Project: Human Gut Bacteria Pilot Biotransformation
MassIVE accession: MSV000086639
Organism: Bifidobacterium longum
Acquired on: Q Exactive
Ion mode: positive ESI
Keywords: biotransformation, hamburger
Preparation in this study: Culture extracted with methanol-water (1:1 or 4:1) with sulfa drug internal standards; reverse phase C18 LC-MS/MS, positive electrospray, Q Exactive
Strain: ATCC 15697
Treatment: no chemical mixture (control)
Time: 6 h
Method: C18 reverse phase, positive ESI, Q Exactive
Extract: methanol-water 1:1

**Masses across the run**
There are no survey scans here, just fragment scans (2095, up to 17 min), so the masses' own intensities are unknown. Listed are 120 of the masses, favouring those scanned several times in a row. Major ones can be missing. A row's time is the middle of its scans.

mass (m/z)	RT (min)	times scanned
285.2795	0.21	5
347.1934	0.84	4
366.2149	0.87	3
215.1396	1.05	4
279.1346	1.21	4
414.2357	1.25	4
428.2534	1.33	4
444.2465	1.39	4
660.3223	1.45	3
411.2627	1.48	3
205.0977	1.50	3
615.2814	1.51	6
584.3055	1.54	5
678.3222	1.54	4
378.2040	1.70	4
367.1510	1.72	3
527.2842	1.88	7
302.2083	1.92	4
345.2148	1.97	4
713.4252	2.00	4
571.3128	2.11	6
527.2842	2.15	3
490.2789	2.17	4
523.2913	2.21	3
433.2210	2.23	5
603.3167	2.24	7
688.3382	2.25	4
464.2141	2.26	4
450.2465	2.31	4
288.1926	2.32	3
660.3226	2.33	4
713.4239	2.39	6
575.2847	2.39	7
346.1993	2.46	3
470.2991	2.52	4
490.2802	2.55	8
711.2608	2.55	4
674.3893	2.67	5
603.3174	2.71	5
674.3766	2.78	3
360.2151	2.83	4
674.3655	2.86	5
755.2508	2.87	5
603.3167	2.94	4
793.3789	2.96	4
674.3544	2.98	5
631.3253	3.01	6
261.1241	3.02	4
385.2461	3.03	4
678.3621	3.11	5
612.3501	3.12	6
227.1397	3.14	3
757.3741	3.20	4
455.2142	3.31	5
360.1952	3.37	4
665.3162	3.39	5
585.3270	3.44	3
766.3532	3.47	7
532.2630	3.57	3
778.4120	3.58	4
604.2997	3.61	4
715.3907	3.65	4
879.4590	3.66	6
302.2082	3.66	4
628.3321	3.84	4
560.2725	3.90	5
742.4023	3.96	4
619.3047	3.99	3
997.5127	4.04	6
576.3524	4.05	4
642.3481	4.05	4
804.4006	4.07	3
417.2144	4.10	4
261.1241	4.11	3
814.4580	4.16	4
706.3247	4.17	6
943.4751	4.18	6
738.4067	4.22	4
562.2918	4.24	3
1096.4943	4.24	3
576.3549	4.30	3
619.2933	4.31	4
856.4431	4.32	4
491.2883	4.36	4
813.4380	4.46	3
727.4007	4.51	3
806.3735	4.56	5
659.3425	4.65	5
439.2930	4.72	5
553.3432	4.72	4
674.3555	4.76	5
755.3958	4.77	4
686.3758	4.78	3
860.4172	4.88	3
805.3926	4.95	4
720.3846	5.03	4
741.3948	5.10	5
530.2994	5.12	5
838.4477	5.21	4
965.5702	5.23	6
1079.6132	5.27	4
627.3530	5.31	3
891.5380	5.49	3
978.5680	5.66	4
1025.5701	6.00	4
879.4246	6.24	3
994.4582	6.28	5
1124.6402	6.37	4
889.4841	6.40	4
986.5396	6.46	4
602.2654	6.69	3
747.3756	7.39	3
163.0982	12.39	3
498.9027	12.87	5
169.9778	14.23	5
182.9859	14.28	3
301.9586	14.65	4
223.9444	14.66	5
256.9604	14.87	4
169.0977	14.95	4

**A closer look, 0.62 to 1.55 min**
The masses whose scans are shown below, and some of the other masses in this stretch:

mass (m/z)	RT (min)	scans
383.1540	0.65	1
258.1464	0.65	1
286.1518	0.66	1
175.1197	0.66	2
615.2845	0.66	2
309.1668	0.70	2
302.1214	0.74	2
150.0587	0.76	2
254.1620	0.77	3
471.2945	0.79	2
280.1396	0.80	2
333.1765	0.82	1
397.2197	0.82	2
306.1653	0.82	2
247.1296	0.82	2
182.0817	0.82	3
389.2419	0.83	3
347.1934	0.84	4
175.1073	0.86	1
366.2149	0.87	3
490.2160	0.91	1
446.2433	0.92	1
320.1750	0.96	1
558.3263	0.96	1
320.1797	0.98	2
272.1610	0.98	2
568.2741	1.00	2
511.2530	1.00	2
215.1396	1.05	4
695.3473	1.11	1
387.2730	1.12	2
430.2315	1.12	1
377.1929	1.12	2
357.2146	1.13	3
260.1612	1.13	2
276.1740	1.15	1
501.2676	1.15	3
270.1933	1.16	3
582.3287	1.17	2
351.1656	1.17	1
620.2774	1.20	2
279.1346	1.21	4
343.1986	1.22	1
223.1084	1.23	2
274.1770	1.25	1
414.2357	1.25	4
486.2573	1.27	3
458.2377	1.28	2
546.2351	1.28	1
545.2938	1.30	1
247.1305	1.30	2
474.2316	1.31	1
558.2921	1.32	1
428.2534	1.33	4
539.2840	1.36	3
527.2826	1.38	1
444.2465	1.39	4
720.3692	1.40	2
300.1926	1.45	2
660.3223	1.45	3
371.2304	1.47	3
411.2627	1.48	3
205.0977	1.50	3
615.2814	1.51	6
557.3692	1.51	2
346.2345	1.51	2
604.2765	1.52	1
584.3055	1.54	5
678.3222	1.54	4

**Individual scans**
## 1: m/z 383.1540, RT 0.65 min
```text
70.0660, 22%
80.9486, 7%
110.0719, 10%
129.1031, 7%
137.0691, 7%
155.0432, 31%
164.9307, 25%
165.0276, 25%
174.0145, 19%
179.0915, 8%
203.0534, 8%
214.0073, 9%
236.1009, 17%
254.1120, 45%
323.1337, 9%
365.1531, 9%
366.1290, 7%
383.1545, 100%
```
Ion C14H24N4NaO7+, likely [M+Na]+ of C14H24N4O7; structure open. (p = 0.97).
Peak formulas, by exact mass:
- 70.0660 C4H8N+
- 110.0719 C5H8N3+
- 129.1031 C6H13N2O+
- 137.0691 C5H10N2NaO+
- 155.0432 C4H8N2NaO3+
- 165.0276 C5H6N2NaO3+
- 203.0534 C6H12NaO6+
- 214.0073 C4H5N3NaO6+
- 236.1009 C9H15N3NaO3+
- 254.1120 C9H17N3NaO4+
- 323.1337 C12H20N4NaO5+ loss of C2H4O2
- 366.1290 C14H21N3NaO7+ loss of NH3
- 383.1545 C14H24N4NaO7+ precursor

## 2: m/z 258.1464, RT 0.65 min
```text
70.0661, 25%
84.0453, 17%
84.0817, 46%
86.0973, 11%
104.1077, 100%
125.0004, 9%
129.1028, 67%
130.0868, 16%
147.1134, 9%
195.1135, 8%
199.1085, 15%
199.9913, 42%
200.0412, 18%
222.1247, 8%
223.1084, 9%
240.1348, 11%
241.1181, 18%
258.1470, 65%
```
Ion formula C11H20N3O4+; adduct and structure open. (p = 0.99).
Peak formulas, by exact mass:
- 70.0661 C4H8N+
- 84.0453 C4H6NO+
- 84.0817 C5H10N+
- 86.0973 C5H12N+
- 104.1077 C5H14NO+
- 129.1028 C6H13N2O+
- 130.0868 C6H12NO2+
- 147.1134 C6H15N2O2+
- 195.1135 C10H15N2O2+ loss of CH5NO2
- 199.1085 C9H15N2O3+ loss of C2H5NO
- 222.1247 C11H16N3O2+ loss of 2 H2O
- 223.1084 C11H15N2O3+ loss of H2O + NH3
- 240.1348 C11H18N3O3+ loss of H2O
- 258.1470 C11H20N3O4+ precursor

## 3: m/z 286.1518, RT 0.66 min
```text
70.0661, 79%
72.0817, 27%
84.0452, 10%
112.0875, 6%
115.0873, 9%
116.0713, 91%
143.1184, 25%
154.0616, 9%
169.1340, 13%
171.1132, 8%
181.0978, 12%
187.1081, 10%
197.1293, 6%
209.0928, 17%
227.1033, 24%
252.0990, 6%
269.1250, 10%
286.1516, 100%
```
Ion C11H20N5O4+, likely [M+H]+ of C11H19N5O4; structure open. (p = 0.73).
Peak formulas, by exact mass:
- 70.0661 C4H8N+
- 72.0817 C4H10N+
- 84.0452 C4H6NO+
- 112.0875 C5H10N3+
- 115.0873 C5H11N2O+
- 116.0713 C5H10NO2+
- 143.1184 C7H15N2O+
- 154.0616 C6H8N3O2+
- 169.1340 C9H17N2O+
- 171.1132 C8H15N2O2+
- 181.0978 C9H13N2O2+
- 187.1081 C8H15N2O3+ loss of C3H5N3O
- 197.1293 C10H17N2O2+ loss of CH3N3O2
- 209.0928 C10H13N2O3+ loss of CH7N3O
- 227.1033 C10H15N2O4+ loss of CH5N3
- 269.1250 C11H17N4O4+ loss of NH3
- 286.1516 C11H20N5O4+ precursor

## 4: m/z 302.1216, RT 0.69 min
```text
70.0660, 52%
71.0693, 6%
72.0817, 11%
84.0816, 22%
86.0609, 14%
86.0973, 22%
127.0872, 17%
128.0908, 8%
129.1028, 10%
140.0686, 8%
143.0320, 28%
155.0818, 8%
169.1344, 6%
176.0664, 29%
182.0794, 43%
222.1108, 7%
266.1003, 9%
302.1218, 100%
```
[M+Na]+ of C11H21NO7; a weak lead is CC(C)C(NC(C=O)C(O)C(O)C(O)CO)C(=O)O or something close to it. (p = 0.58).
Peak formulas, by exact mass:
- 70.0660 C4H8N+
- 72.0817 C4H10N+
- 84.0816 C5H10N+
- 86.0609 C4H8NO+
- 86.0973 C5H12N+
- 140.0686 C5H11NNaO2+
- 143.0320 C4H8NaO4+
- 182.0794 C7H13NNaO3+
- 222.1108 C10H17NNaO3+ loss of CH4O4
- 302.1218 C11H21NNaO7+ precursor
Candidates for C11H21NO7 [M+Na]+, with the chance of each:
- CC(C)C(NC(C=O)C(O)C(O)C(O)CO)C(=O)O (31%)
- CC(C)C(NC1OC(CO)C(O)C(O)C1O)C(=O)O (4%)
- something else (65%)

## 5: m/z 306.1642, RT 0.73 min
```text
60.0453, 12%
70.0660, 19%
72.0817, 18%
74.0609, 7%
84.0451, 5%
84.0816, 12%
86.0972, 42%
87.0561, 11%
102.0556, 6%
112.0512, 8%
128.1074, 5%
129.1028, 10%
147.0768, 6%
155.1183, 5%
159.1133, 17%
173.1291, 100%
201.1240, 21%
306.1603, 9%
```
Fragments with one fitting formula: 155.1183 C8H15N2O+, 129.1028 C6H13N2O+, 128.1074 C7H14NO+, 112.0512 C4H6N3O+, 102.0556 C4H8NO2+, 87.0561 C3H7N2O+, 86.0972 C5H12N+, 84.0816 C5H10N+, 84.0451 C4H6NO+, 74.0609 C3H8NO+, 72.0817 C4H10N+, 70.0660 C4H8N+. No confident formula. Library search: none.

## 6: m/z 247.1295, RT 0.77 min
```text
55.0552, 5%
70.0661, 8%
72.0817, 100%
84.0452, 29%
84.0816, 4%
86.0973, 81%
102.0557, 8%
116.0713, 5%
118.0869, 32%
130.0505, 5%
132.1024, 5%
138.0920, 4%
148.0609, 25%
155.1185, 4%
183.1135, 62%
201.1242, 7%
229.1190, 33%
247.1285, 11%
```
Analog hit: Pyroglutamylvaline | CC(C)C(NC(=O)C1CCC(=O)N1)C(=O)O | [M+H]+ | delta +18.0106 | +H2O. Ion formula C10H19N2O5+. Probably water added: a hydrated form, or a less dehydrated ion of the same compound; the site is not known. The formula is firmer than the structure.
Peak formulas, by exact mass:
- 55.0552 C4H7+
- 70.0661 C4H8N+
- 72.0817 C4H10N+
- 84.0452 C4H6NO+
- 84.0816 C5H10N+
- 86.0973 C5H12N+
- 102.0557 C4H8NO2+
- 116.0713 C5H10NO2+
- 118.0869 C5H12NO2+
- 132.1024 C6H14NO2+
- 138.0920 C8H12NO+
- 155.1185 C8H15N2O+ loss of C2H4O4
- 183.1135 C9H15N2O2+ loss of CH2O2 + H2O
- 201.1242 C9H17N2O3+ loss of CH2O2
- 229.1190 C10H17N2O4+ loss of H2O
- 247.1285 C10H19N2O5+ precursor

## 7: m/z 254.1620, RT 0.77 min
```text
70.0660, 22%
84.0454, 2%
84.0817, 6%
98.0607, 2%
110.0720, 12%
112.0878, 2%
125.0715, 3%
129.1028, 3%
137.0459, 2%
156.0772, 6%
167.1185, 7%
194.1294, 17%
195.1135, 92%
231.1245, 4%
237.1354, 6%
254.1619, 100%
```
Ion formula C11H20N5O2+; adduct and structure open. (p = 1.00). Class: Carboxylic acids and derivatives.
Peak formulas, by exact mass:
- 70.0660 C4H8N+
- 84.0817 C5H10N+
- 110.0720 C5H8N3+
- 156.0772 C6H10N3O2+ loss of C5H10N2
- 167.1185 C9H15N2O+ loss of C2H5N3O
- 194.1294 C10H16N3O+ loss of CH4N2O
- 195.1135 C10H15N2O2+ loss of CH5N3
- 237.1354 C11H17N4O2+ loss of NH3
- 254.1619 C11H20N5O2+ precursor

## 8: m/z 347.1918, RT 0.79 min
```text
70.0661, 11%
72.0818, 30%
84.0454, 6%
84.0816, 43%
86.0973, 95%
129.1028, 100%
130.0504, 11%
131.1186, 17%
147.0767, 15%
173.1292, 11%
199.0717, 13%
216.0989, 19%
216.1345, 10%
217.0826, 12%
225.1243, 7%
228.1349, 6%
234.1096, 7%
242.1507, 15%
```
Ion C14H27N4O6+, likely [M+H]+ of C14H26N4O6; structure open. (p = 0.98).
Peak formulas, by exact mass:
- 70.0661 C4H8N+
- 72.0818 C4H10N+
- 84.0454 C4H6NO+
- 84.0816 C5H10N+
- 86.0973 C5H12N+
- 129.1028 C6H13N2O+
- 130.0504 C5H8NO3+
- 131.1186 C6H15N2O+
- 147.0767 C5H11N2O3+
- 173.1292 C8H17N2O2+
- 199.0717 C8H11N2O4+
- 216.0989 C8H14N3O4+
- 216.1345 C9H18N3O3+
- 217.0826 C8H13N2O5+
- 225.1243 C11H17N2O3+
- 228.1349 C10H18N3O3+
- 234.1096 C8H16N3O5+
- 242.1507 C11H20N3O3+
Candidates for C14H26N4O6 [M+H]+, with the chance of each:
- Ile-Gln-Ser, CCC(C)C(N)C(=O)NC(CCC(N)=O)C(=O)NC(CO)C(=O)O (6%)
- Leu-Gln-Ser, CC(C)CC(N)C(=O)NC(CCC(N)=O)C(=O)NC(CO)C(=O)O (6%)
- something else (88%)

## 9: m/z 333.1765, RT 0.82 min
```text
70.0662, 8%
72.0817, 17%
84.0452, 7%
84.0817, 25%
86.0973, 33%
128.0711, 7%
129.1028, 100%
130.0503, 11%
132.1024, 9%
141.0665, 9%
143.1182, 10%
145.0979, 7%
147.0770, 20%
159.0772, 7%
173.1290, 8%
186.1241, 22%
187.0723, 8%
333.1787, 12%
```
Ion C13H25N4O6+, likely [M+H]+ of C13H24N4O6; structure open. (p = 0.95).
Peak formulas, by exact mass:
- 70.0662 C4H8N+
- 72.0817 C4H10N+
- 84.0452 C4H6NO+
- 84.0817 C5H10N+
- 86.0973 C5H12N+
- 128.0711 C6H10NO2+
- 129.1028 C6H13N2O+
- 130.0503 C5H8NO3+
- 132.1024 C6H14NO2+
- 141.0665 C6H9N2O2+
- 143.1182 C7H15N2O+
- 145.0979 C6H13N2O2+
- 147.0770 C5H11N2O3+
- 159.0772 C6H11N2O3+
- 173.1290 C8H17N2O2+
- 186.1241 C8H16N3O2+
- 187.0723 C7H11N2O4+
- 333.1787 C13H25N4O6+ precursor

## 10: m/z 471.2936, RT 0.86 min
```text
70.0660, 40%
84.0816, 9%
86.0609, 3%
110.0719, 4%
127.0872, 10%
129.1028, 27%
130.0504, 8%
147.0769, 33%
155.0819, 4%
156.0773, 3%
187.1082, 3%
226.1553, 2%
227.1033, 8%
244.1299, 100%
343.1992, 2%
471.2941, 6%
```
Ion formula C21H39N6O6+; adduct and structure open. (p = 1.00).
Peak formulas, by exact mass:
- 70.0660 C4H8N+
- 84.0816 C5H10N+
- 110.0719 C5H8N3+
- 127.0872 C6H11N2O+
- 129.1028 C6H13N2O+
- 130.0504 C5H8NO3+
- 147.0769 C5H11N2O3+
- 155.0819 C7H11N2O2+
- 227.1033 C10H15N2O4+
- 244.1299 C10H18N3O4+
- 471.2941 C21H39N6O6+ precursor

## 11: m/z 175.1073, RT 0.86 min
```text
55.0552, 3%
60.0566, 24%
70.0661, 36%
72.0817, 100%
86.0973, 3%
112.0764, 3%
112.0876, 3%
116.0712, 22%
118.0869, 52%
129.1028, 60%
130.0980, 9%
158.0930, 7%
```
[M+H]+ of C7H14N2O3; a weak lead is Gly-Val, CC(C)C(NC(=O)CN)C(=O)O or something close to it. (p = 0.63).
Peak formulas, by exact mass:
- 70.0661 C4H8N+
- 72.0817 C4H10N+
- 116.0712 C5H10NO2+ loss of C2H5NO
- 118.0869 C5H12NO2+ loss of C2H3NO
- 129.1028 C6H13N2O+ loss of CH2O2
Candidates for C7H14N2O3 [M+H]+, with the chance of each:
- Gly-Val, CC(C)C(NC(=O)CN)C(=O)O (32%)
- something else (68%)

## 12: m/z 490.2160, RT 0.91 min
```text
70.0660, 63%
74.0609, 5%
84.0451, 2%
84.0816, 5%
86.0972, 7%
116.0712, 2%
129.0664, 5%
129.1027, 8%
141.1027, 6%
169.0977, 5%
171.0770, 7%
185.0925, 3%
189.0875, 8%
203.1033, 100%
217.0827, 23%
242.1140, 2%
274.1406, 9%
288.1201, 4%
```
Ion C19H32N5O10+, likely [M+H]+ of C19H31N5O10; structure open. (p = 0.99).
Peak formulas, by exact mass:
- 70.0660 C4H8N+
- 74.0609 C3H8NO+
- 84.0816 C5H10N+
- 86.0972 C5H12N+
- 129.0664 C5H9N2O2+
- 129.1027 C6H13N2O+
- 141.1027 C7H13N2O+
- 169.0977 C8H13N2O2+
- 171.0770 C7H11N2O3+
- 189.0875 C7H13N2O4+
- 203.1033 C8H15N2O4+
- 217.0827 C8H13N2O5+
- 274.1406 C11H20N3O5+

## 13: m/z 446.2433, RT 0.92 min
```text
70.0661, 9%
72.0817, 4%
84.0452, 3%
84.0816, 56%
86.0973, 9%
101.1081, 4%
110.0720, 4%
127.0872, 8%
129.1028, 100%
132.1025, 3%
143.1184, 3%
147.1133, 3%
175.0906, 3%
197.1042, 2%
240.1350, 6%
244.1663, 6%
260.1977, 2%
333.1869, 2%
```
Ion C19H36N5O5S+, likely [M+H]+ of C19H35N5O5S; structure open. (p = 0.96). Class: Polypeptides.
Peak formulas, by exact mass:
- 70.0661 C4H8N+
- 84.0816 C5H10N+
- 86.0973 C5H12N+
- 101.1081 C5H13N2+
- 110.0720 C5H8N3+
- 127.0872 C6H11N2O+
- 129.1028 C6H13N2O+
- 240.1350 C11H18N3O3+
- 244.1663 C11H22N3O3+
Candidates for C19H35N5O5S [M+H]+, with the chance of each:
- CSCCC(NC(=O)C(C)N)C(=O)NC(CCCCN)C(=O)N1CCCC1C(=O)O (in silico) (13%)
- something else (87%)

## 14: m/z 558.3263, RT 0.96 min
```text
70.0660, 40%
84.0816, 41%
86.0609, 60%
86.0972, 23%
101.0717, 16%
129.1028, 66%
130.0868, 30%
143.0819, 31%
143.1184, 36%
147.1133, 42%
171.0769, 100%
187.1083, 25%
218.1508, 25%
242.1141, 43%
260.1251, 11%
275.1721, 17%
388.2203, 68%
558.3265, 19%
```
Ion C24H44N7O8+, likely [M+H]+ of C24H43N7O8; structure open. (p = 0.97).
Peak formulas, by exact mass:
- 70.0660 C4H8N+
- 84.0816 C5H10N+
- 86.0609 C4H8NO+
- 86.0972 C5H12N+
- 101.0717 C4H9N2O+
- 129.1028 C6H13N2O+
- 130.0868 C6H12NO2+
- 143.0819 C6H11N2O2+
- 143.1184 C7H15N2O+
- 147.1133 C6H15N2O2+
- 171.0769 C7H11N2O3+
- 187.1083 C8H15N2O3+
- 218.1508 C9H20N3O3+
- 242.1141 C10H16N3O4+
- 260.1251 C10H18N3O5+
- 275.1721 C11H23N4O4+
- 388.2203 C16H30N5O6+
- 558.3265 C24H44N7O8+ precursor

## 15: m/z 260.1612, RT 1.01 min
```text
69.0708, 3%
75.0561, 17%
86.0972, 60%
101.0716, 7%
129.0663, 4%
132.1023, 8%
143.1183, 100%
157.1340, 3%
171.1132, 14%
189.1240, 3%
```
Ion C11H22N3O4+, likely [M+H]+ of C11H21N3O4; structure open. (p = 1.00).
Peak formulas, by exact mass:
- 75.0561 C2H7N2O+
- 86.0972 C5H12N+
- 101.0716 C4H9N2O+
- 132.1023 C6H14NO2+
- 143.1183 C7H15N2O+
- 171.1132 C8H15N2O2+ loss of C3H7NO2
Candidates for C11H21N3O4 [M+H]+, with the chance of each:
- Gly-Ile-Ala, CCC(C)C(NC(=O)CN)C(=O)NC(C)C(=O)O (22%)
- Gly-Leu-Ala, CC(C)CC(NC(=O)CN)C(=O)NC(C)C(=O)O (6%)
- Gly-Ala-Ile, CCC(C)C(NC(=O)C(C)NC(=O)CN)C(=O)O (5%)
- something else (67%)

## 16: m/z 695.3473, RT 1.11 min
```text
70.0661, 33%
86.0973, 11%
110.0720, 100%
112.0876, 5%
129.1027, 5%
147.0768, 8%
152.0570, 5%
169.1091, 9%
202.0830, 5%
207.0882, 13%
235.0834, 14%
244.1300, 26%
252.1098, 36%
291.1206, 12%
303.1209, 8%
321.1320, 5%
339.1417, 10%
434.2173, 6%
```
Best ion formula, uncertain: C29H47N10O10+. A better scan would help confirm this. (p = 0.71).
Peak formulas, by exact mass:
- 70.0661 C4H8N+
- 86.0973 C5H12N+
- 110.0720 C5H8N3+
- 112.0876 C5H10N3+
- 129.1027 C6H13N2O+
- 147.0768 C5H11N2O3+
- 152.0570 C5H6N5O+
- 169.1091 C7H13N4O+
- 202.0830 C7H12N3O4+
- 207.0882 C9H11N4O2+
- 235.0834 C10H11N4O3+
- 244.1300 C10H18N3O4+

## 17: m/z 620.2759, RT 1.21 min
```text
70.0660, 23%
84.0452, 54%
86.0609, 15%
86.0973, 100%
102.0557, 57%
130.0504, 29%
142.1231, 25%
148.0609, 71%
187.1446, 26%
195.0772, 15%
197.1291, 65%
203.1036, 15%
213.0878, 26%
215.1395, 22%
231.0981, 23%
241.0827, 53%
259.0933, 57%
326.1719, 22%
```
Ion C25H42N5O13+, likely [M+H]+ of C25H41N5O13; structure open. (p = 0.98).
Peak formulas, by exact mass:
- 70.0660 C4H8N+
- 84.0452 C4H6NO+
- 86.0609 C4H8NO+
- 86.0973 C5H12N+
- 102.0557 C4H8NO2+
- 130.0504 C5H8NO3+
- 142.1231 C8H16NO+
- 148.0609 C5H10NO4+
- 187.1446 C9H19N2O2+
- 195.0772 C9H11N2O3+
- 197.1291 C10H17N2O2+
- 203.1036 C8H15N2O4+
- 213.0878 C9H13N2O4+
- 215.1395 C10H19N2O3+
- 231.0981 C9H15N2O5+
- 241.0827 C10H13N2O5+
- 259.0933 C10H15N2O6+
- 326.1719 C15H24N3O5+
Candidates for C25H41N5O13 [M+H]+, with the chance of each:
- CC(C)CC(N)C(=O)NC(C(=O)NC(CCC(=O)O)C(=O)NC(CCC(=O)O)C(=O)NC(CCC(=O)O)C(=O)O)C(C)O (in silico) (9%)
- CCC(C)C(N)C(=O)NC(C(=O)NC(CCC(=O)O)C(=O)NC(CCC(=O)O)C(=O)NC(CCC(=O)O)C(=O)O)C(C)O (in silico) (4%)
- something else (87%)

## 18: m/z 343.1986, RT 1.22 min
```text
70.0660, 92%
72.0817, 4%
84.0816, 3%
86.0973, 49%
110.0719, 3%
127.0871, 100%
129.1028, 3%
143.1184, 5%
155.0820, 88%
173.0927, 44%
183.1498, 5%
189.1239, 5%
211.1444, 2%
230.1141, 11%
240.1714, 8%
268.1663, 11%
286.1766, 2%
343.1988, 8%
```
Ion formula C15H27N4O5+; adduct and structure open. Possibly formed in the source. (p = 1.00).
Peak formulas, by exact mass:
- 70.0660 C4H8N+
- 72.0817 C4H10N+
- 86.0973 C5H12N+
- 127.0871 C6H11N2O+
- 143.1184 C7H15N2O+
- 155.0820 C7H11N2O2+
- 173.0927 C7H13N2O3+
- 183.1498 C10H19N2O+
- 189.1239 C8H17N2O3+
- 230.1141 C9H16N3O4+
- 240.1714 C12H22N3O2+
- 268.1663 C13H22N3O3+ loss of C2H5NO2
- 343.1988 C15H27N4O5+ precursor

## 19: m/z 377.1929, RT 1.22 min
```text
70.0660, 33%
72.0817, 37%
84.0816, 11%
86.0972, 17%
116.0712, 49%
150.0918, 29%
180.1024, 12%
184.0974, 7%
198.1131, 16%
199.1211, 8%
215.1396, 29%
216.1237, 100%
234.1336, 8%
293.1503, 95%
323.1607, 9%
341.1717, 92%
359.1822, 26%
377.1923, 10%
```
Ion C16H29N2O8+, likely [M+H]+ of C16H28N2O8; structure open. (p = 0.90).
Peak formulas, by exact mass:
- 70.0660 C4H8N+
- 72.0817 C4H10N+
- 84.0816 C5H10N+
- 86.0972 C5H12N+
- 116.0712 C5H10NO2+
- 150.0918 C9H12NO+
- 180.1024 C10H14NO2+
- 184.0974 C9H14NO3+
- 198.1131 C10H16NO3+
- 215.1396 C10H19N2O3+
- 216.1237 C10H18NO4+
- 234.1336 C10H20NO5+
- 293.1503 C15H21N2O4+
- 323.1607 C16H23N2O5+ loss of 3 H2O
- 341.1717 C16H25N2O6+ loss of 2 H2O
- 359.1822 C16H27N2O7+ loss of H2O
- 377.1923 C16H29N2O8+ precursor
Candidates for C16H28N2O8 [M+H]+, with the chance of each:
- CC(C)C(NCC(=O)C(O)C(O)C(O)CO)C(=O)N1CCCC1C(=O)O (in silico) (9%)
- CC(C)C(NCC1(O)OC(CO)C(O)C1O)C(=O)N1CCCC1C(=O)O (in silico) (5%)
- something else (86%)

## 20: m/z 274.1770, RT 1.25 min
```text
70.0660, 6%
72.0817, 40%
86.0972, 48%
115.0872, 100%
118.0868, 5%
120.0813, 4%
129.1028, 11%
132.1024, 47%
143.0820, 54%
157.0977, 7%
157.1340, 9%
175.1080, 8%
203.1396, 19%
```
Ion C12H24N3O4+, likely [M+H]+ of C12H23N3O4; structure open. (p = 1.00).
Peak formulas, by exact mass:
- 70.0660 C4H8N+
- 72.0817 C4H10N+
- 86.0972 C5H12N+
- 115.0872 C5H11N2O+
- 118.0868 C5H12NO2+
- 129.1028 C6H13N2O+
- 132.1024 C6H14NO2+
- 143.0820 C6H11N2O2+
- 157.0977 C7H13N2O2+
- 157.1340 C8H17N2O+
- 175.1080 C7H15N2O3+ loss of C5H9NO
- 203.1396 C9H19N2O3+ loss of C3H5NO

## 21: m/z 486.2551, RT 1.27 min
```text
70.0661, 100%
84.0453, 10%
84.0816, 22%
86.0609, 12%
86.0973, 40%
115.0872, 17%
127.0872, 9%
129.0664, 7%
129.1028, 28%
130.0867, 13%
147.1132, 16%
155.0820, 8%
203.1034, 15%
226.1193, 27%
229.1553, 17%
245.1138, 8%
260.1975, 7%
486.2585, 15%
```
Ion C21H36N5O8+, likely [M+H]+ of C21H35N5O8; structure open. A better scan would help confirm this. (p = 0.81).
Peak formulas, by exact mass:
- 70.0661 C4H8N+
- 84.0453 C4H6NO+
- 84.0816 C5H10N+
- 86.0609 C4H8NO+
- 86.0973 C5H12N+
- 115.0872 C5H11N2O+
- 127.0872 C6H11N2O+
- 129.0664 C5H9N2O2+
- 129.1028 C6H13N2O+
- 130.0867 C6H12NO2+
- 147.1132 C6H15N2O2+
- 155.0820 C7H11N2O2+
- 203.1034 C8H15N2O4+
- 226.1193 C10H16N3O3+
- 229.1553 C11H21N2O3+
- 245.1138 C10H17N2O5+
- 260.1975 C12H26N3O3+
- 486.2585 C21H36N5O8+ precursor

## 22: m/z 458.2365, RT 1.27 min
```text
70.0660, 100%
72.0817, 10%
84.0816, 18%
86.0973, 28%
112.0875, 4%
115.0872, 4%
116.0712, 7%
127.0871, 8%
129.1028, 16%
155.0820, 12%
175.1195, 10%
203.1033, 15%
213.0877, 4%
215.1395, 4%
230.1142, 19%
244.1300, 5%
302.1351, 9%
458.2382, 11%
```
Best ion formula, uncertain: C18H32N7O7+. This ion alone may not settle the call. (p = 0.67).
Peak formulas, by exact mass:
- 70.0660 C4H8N+
- 72.0817 C4H10N+
- 84.0816 C5H10N+
- 86.0973 C5H12N+
- 115.0872 C5H11N2O+
- 116.0712 C5H10NO2+
- 127.0871 C6H11N2O+
- 129.1028 C6H13N2O+
- 155.0820 C7H11N2O2+
- 175.1195 C6H15N4O2+
- 203.1033 C8H15N2O4+
- 215.1395 C10H19N2O3+
- 230.1142 C9H16N3O4+
- 244.1300 C10H18N3O4+
- 302.1351 C12H20N3O6+
- 458.2382 C18H32N7O7+ precursor

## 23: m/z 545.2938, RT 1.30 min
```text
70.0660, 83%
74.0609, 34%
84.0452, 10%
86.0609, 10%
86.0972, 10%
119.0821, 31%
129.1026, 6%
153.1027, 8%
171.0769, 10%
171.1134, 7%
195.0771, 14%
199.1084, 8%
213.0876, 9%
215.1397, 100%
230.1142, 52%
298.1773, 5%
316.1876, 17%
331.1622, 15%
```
Ion C23H41N6O9+, likely [M+H]+ of C23H40N6O9; structure open. (p = 0.97).
Peak formulas, by exact mass:
- 70.0660 C4H8N+
- 74.0609 C3H8NO+
- 84.0452 C4H6NO+
- 86.0609 C4H8NO+
- 86.0972 C5H12N+
- 119.0821 C4H11N2O2+
- 129.1026 C6H13N2O+
- 153.1027 C8H13N2O+
- 171.0769 C7H11N2O3+
- 171.1134 C8H15N2O2+
- 195.0771 C9H11N2O3+
- 199.1084 C9H15N2O3+
- 213.0876 C9H13N2O4+
- 215.1397 C10H19N2O3+
- 230.1142 C9H16N3O4+
- 298.1773 C14H24N3O4+
- 316.1876 C14H26N3O5+
- 331.1622 C13H23N4O6+

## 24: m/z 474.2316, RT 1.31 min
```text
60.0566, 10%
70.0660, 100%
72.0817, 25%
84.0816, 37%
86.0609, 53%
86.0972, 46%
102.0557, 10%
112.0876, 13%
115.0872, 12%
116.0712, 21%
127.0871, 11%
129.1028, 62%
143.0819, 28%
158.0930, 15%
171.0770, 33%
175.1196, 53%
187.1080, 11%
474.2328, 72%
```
Ion C18H32N7O8+, likely [M+H]+ of C18H31N7O8; structure open. (p = 0.95).
Peak formulas, by exact mass:
- 70.0660 C4H8N+
- 72.0817 C4H10N+
- 84.0816 C5H10N+
- 86.0609 C4H8NO+
- 86.0972 C5H12N+
- 102.0557 C4H8NO2+
- 112.0876 C5H10N3+
- 115.0872 C5H11N2O+
- 116.0712 C5H10NO2+
- 127.0871 C6H11N2O+
- 129.1028 C6H13N2O+
- 143.0819 C6H11N2O2+
- 158.0930 C6H12N3O2+
- 171.0770 C7H11N2O3+
- 175.1196 C6H15N4O2+
- 187.1080 C8H15N2O3+
- 474.2328 C18H32N7O8+ precursor

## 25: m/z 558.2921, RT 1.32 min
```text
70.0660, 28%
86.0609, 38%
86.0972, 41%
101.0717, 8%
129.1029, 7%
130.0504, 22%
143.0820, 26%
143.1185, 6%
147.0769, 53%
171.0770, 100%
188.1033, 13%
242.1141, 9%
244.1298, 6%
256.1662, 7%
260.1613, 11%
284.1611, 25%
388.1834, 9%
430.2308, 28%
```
Ion C23H40N7O9+, likely [M+H]+ of C23H39N7O9; structure open. (p = 0.97).
Peak formulas, by exact mass:
- 70.0660 C4H8N+
- 86.0609 C4H8NO+
- 86.0972 C5H12N+
- 101.0717 C4H9N2O+
- 129.1029 C6H13N2O+
- 130.0504 C5H8NO3+
- 143.0820 C6H11N2O2+
- 143.1185 C7H15N2O+
- 147.0769 C5H11N2O3+
- 171.0770 C7H11N2O3+
- 188.1033 C7H14N3O3+
- 242.1141 C10H16N3O4+
- 244.1298 C10H18N3O4+
- 256.1662 C12H22N3O3+
- 260.1613 C11H22N3O4+
- 284.1611 C13H22N3O4+
- 388.1834 C15H26N5O7+
- 430.2308 C18H32N5O7+

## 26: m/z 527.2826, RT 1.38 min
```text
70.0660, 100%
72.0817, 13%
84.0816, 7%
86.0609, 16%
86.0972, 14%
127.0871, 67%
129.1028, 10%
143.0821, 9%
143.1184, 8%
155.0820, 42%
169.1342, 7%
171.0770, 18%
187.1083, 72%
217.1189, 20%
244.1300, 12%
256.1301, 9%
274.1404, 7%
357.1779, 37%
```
Ion C23H39N6O8+, likely [M+H]+ of C23H38N6O8; structure open. (p = 0.84).
Peak formulas, by exact mass:
- 70.0660 C4H8N+
- 72.0817 C4H10N+
- 84.0816 C5H10N+
- 86.0609 C4H8NO+
- 86.0972 C5H12N+
- 127.0871 C6H11N2O+
- 129.1028 C6H13N2O+
- 143.0821 C6H11N2O2+
- 143.1184 C7H15N2O+
- 155.0820 C7H11N2O2+
- 169.1342 C9H17N2O+
- 171.0770 C7H11N2O3+
- 187.1083 C8H15N2O3+
- 217.1189 C9H17N2O4+
- 244.1300 C10H18N3O4+
- 256.1301 C11H18N3O4+
- 274.1404 C11H20N3O5+
- 357.1779 C15H25N4O6+

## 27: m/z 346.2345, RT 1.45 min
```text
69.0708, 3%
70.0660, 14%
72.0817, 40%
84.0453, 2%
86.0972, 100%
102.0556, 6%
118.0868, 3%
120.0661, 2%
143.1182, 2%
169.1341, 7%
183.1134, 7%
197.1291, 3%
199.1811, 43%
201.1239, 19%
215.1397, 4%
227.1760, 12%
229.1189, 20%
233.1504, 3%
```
[M+H]+ of C16H31N3O5; a weak lead is Leu-Thr-Ile, CCC(C)C(NC(=O)C(NC(=O)C(N)CC(C)C)C(C)O)C(=O)O or something close to it. (p = 0.51). Class: Polypeptides.
Peak formulas, by exact mass:
- 70.0660 C4H8N+
- 72.0817 C4H10N+
- 86.0972 C5H12N+
- 102.0556 C4H8NO2+
- 169.1341 C9H17N2O+
- 183.1134 C9H15N2O2+
- 199.1811 C11H23N2O+
- 201.1239 C9H17N2O3+
- 215.1397 C10H19N2O3+
- 227.1760 C12H23N2O2+
- 229.1189 C10H17N2O4+

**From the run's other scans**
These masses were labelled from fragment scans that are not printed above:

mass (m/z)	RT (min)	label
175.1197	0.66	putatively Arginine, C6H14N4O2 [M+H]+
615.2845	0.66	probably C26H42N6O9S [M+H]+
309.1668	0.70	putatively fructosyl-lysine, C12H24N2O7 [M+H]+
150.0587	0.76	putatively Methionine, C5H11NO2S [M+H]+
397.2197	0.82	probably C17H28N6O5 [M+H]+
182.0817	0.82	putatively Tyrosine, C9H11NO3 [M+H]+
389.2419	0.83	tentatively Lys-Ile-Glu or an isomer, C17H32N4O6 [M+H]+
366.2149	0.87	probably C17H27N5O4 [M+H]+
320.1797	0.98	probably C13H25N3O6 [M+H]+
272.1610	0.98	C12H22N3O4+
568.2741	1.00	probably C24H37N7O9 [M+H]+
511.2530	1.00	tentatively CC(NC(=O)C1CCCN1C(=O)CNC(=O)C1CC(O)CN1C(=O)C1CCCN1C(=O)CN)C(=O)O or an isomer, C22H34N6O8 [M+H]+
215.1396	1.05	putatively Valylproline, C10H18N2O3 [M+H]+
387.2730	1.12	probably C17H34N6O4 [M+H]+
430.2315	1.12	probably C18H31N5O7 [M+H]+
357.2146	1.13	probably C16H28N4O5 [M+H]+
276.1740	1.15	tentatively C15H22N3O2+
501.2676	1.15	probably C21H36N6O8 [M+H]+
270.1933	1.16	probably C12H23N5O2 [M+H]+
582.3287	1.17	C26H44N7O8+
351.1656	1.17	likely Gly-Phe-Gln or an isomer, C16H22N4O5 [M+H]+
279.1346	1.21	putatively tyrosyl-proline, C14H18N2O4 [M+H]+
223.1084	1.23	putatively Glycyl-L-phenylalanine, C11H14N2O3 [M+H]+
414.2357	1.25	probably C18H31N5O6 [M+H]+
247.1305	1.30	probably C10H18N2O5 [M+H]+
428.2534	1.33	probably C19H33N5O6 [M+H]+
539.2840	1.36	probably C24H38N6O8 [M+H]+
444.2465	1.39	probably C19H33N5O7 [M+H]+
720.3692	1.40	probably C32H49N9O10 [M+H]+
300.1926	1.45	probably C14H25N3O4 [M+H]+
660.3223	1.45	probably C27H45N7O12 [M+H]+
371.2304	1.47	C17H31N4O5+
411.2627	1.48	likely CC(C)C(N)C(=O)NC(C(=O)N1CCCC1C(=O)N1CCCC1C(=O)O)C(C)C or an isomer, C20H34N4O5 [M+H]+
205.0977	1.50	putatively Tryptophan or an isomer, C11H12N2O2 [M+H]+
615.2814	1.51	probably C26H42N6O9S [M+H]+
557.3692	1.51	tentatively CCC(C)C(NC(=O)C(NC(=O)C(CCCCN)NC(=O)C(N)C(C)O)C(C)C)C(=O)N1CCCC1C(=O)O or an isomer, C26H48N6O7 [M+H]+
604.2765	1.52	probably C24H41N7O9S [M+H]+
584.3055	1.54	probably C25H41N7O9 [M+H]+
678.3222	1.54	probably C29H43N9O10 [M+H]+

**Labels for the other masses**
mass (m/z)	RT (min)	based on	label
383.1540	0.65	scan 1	probably C14H24N4O7 [M+Na]+
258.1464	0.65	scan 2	C11H20N3O4+
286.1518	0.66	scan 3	probably C11H19N5O4 [M+H]+
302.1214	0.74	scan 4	tentatively CC(C)C(NC(C=O)C(O)C(O)C(O)CO)C(=O)O or an isomer, C11H21NO7 [M+Na]+
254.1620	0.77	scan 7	C11H20N5O2+
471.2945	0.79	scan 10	C21H39N6O6+
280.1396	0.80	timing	probably [M+H]+ of the molecule that gives 302.1214 (tentatively CC(C)C(NC(C=O)C(O)C(O)C(O)CO)C(=O)O or an isomer)
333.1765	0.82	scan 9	probably C13H24N4O6 [M+H]+
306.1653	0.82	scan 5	unknown
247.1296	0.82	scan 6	C10H19N2O5+
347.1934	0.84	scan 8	probably C14H26N4O6 [M+H]+
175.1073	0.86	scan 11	tentatively Gly-Val or an isomer, C7H14N2O3 [M+H]+
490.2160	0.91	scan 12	probably C19H31N5O10 [M+H]+
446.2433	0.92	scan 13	probably C19H35N5O5S [M+H]+
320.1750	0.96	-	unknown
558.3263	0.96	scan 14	probably C24H43N7O8 [M+H]+
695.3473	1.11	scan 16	tentatively C29H47N10O10+
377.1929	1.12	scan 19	probably C16H28N2O8 [M+H]+
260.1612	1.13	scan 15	probably C11H21N3O4 [M+H]+
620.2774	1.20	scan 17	probably C25H41N5O13 [M+H]+
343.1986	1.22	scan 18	C15H27N4O5+
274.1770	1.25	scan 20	probably C12H23N3O4 [M+H]+
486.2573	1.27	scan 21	probably C21H35N5O8 [M+H]+
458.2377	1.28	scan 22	tentatively C18H32N7O7+
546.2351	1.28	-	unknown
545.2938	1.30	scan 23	probably C23H40N6O9 [M+H]+
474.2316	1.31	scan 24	probably C18H31N7O8 [M+H]+
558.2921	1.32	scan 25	probably C23H39N7O9 [M+H]+
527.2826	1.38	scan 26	probably C23H38N6O8 [M+H]+
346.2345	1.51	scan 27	tentatively Leu-Thr-Ile or an isomer, C16H31N3O5 [M+H]+

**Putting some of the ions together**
- At 0.74 min, 2 masses probably come from one molecule, tentatively CC(C)C(NC(C=O)C(O)C(O)C(O)CO)C(=O)O or an isomer (C11H21NO7): 302.1214 [M+Na]+ and 280.1396 [M+H]+.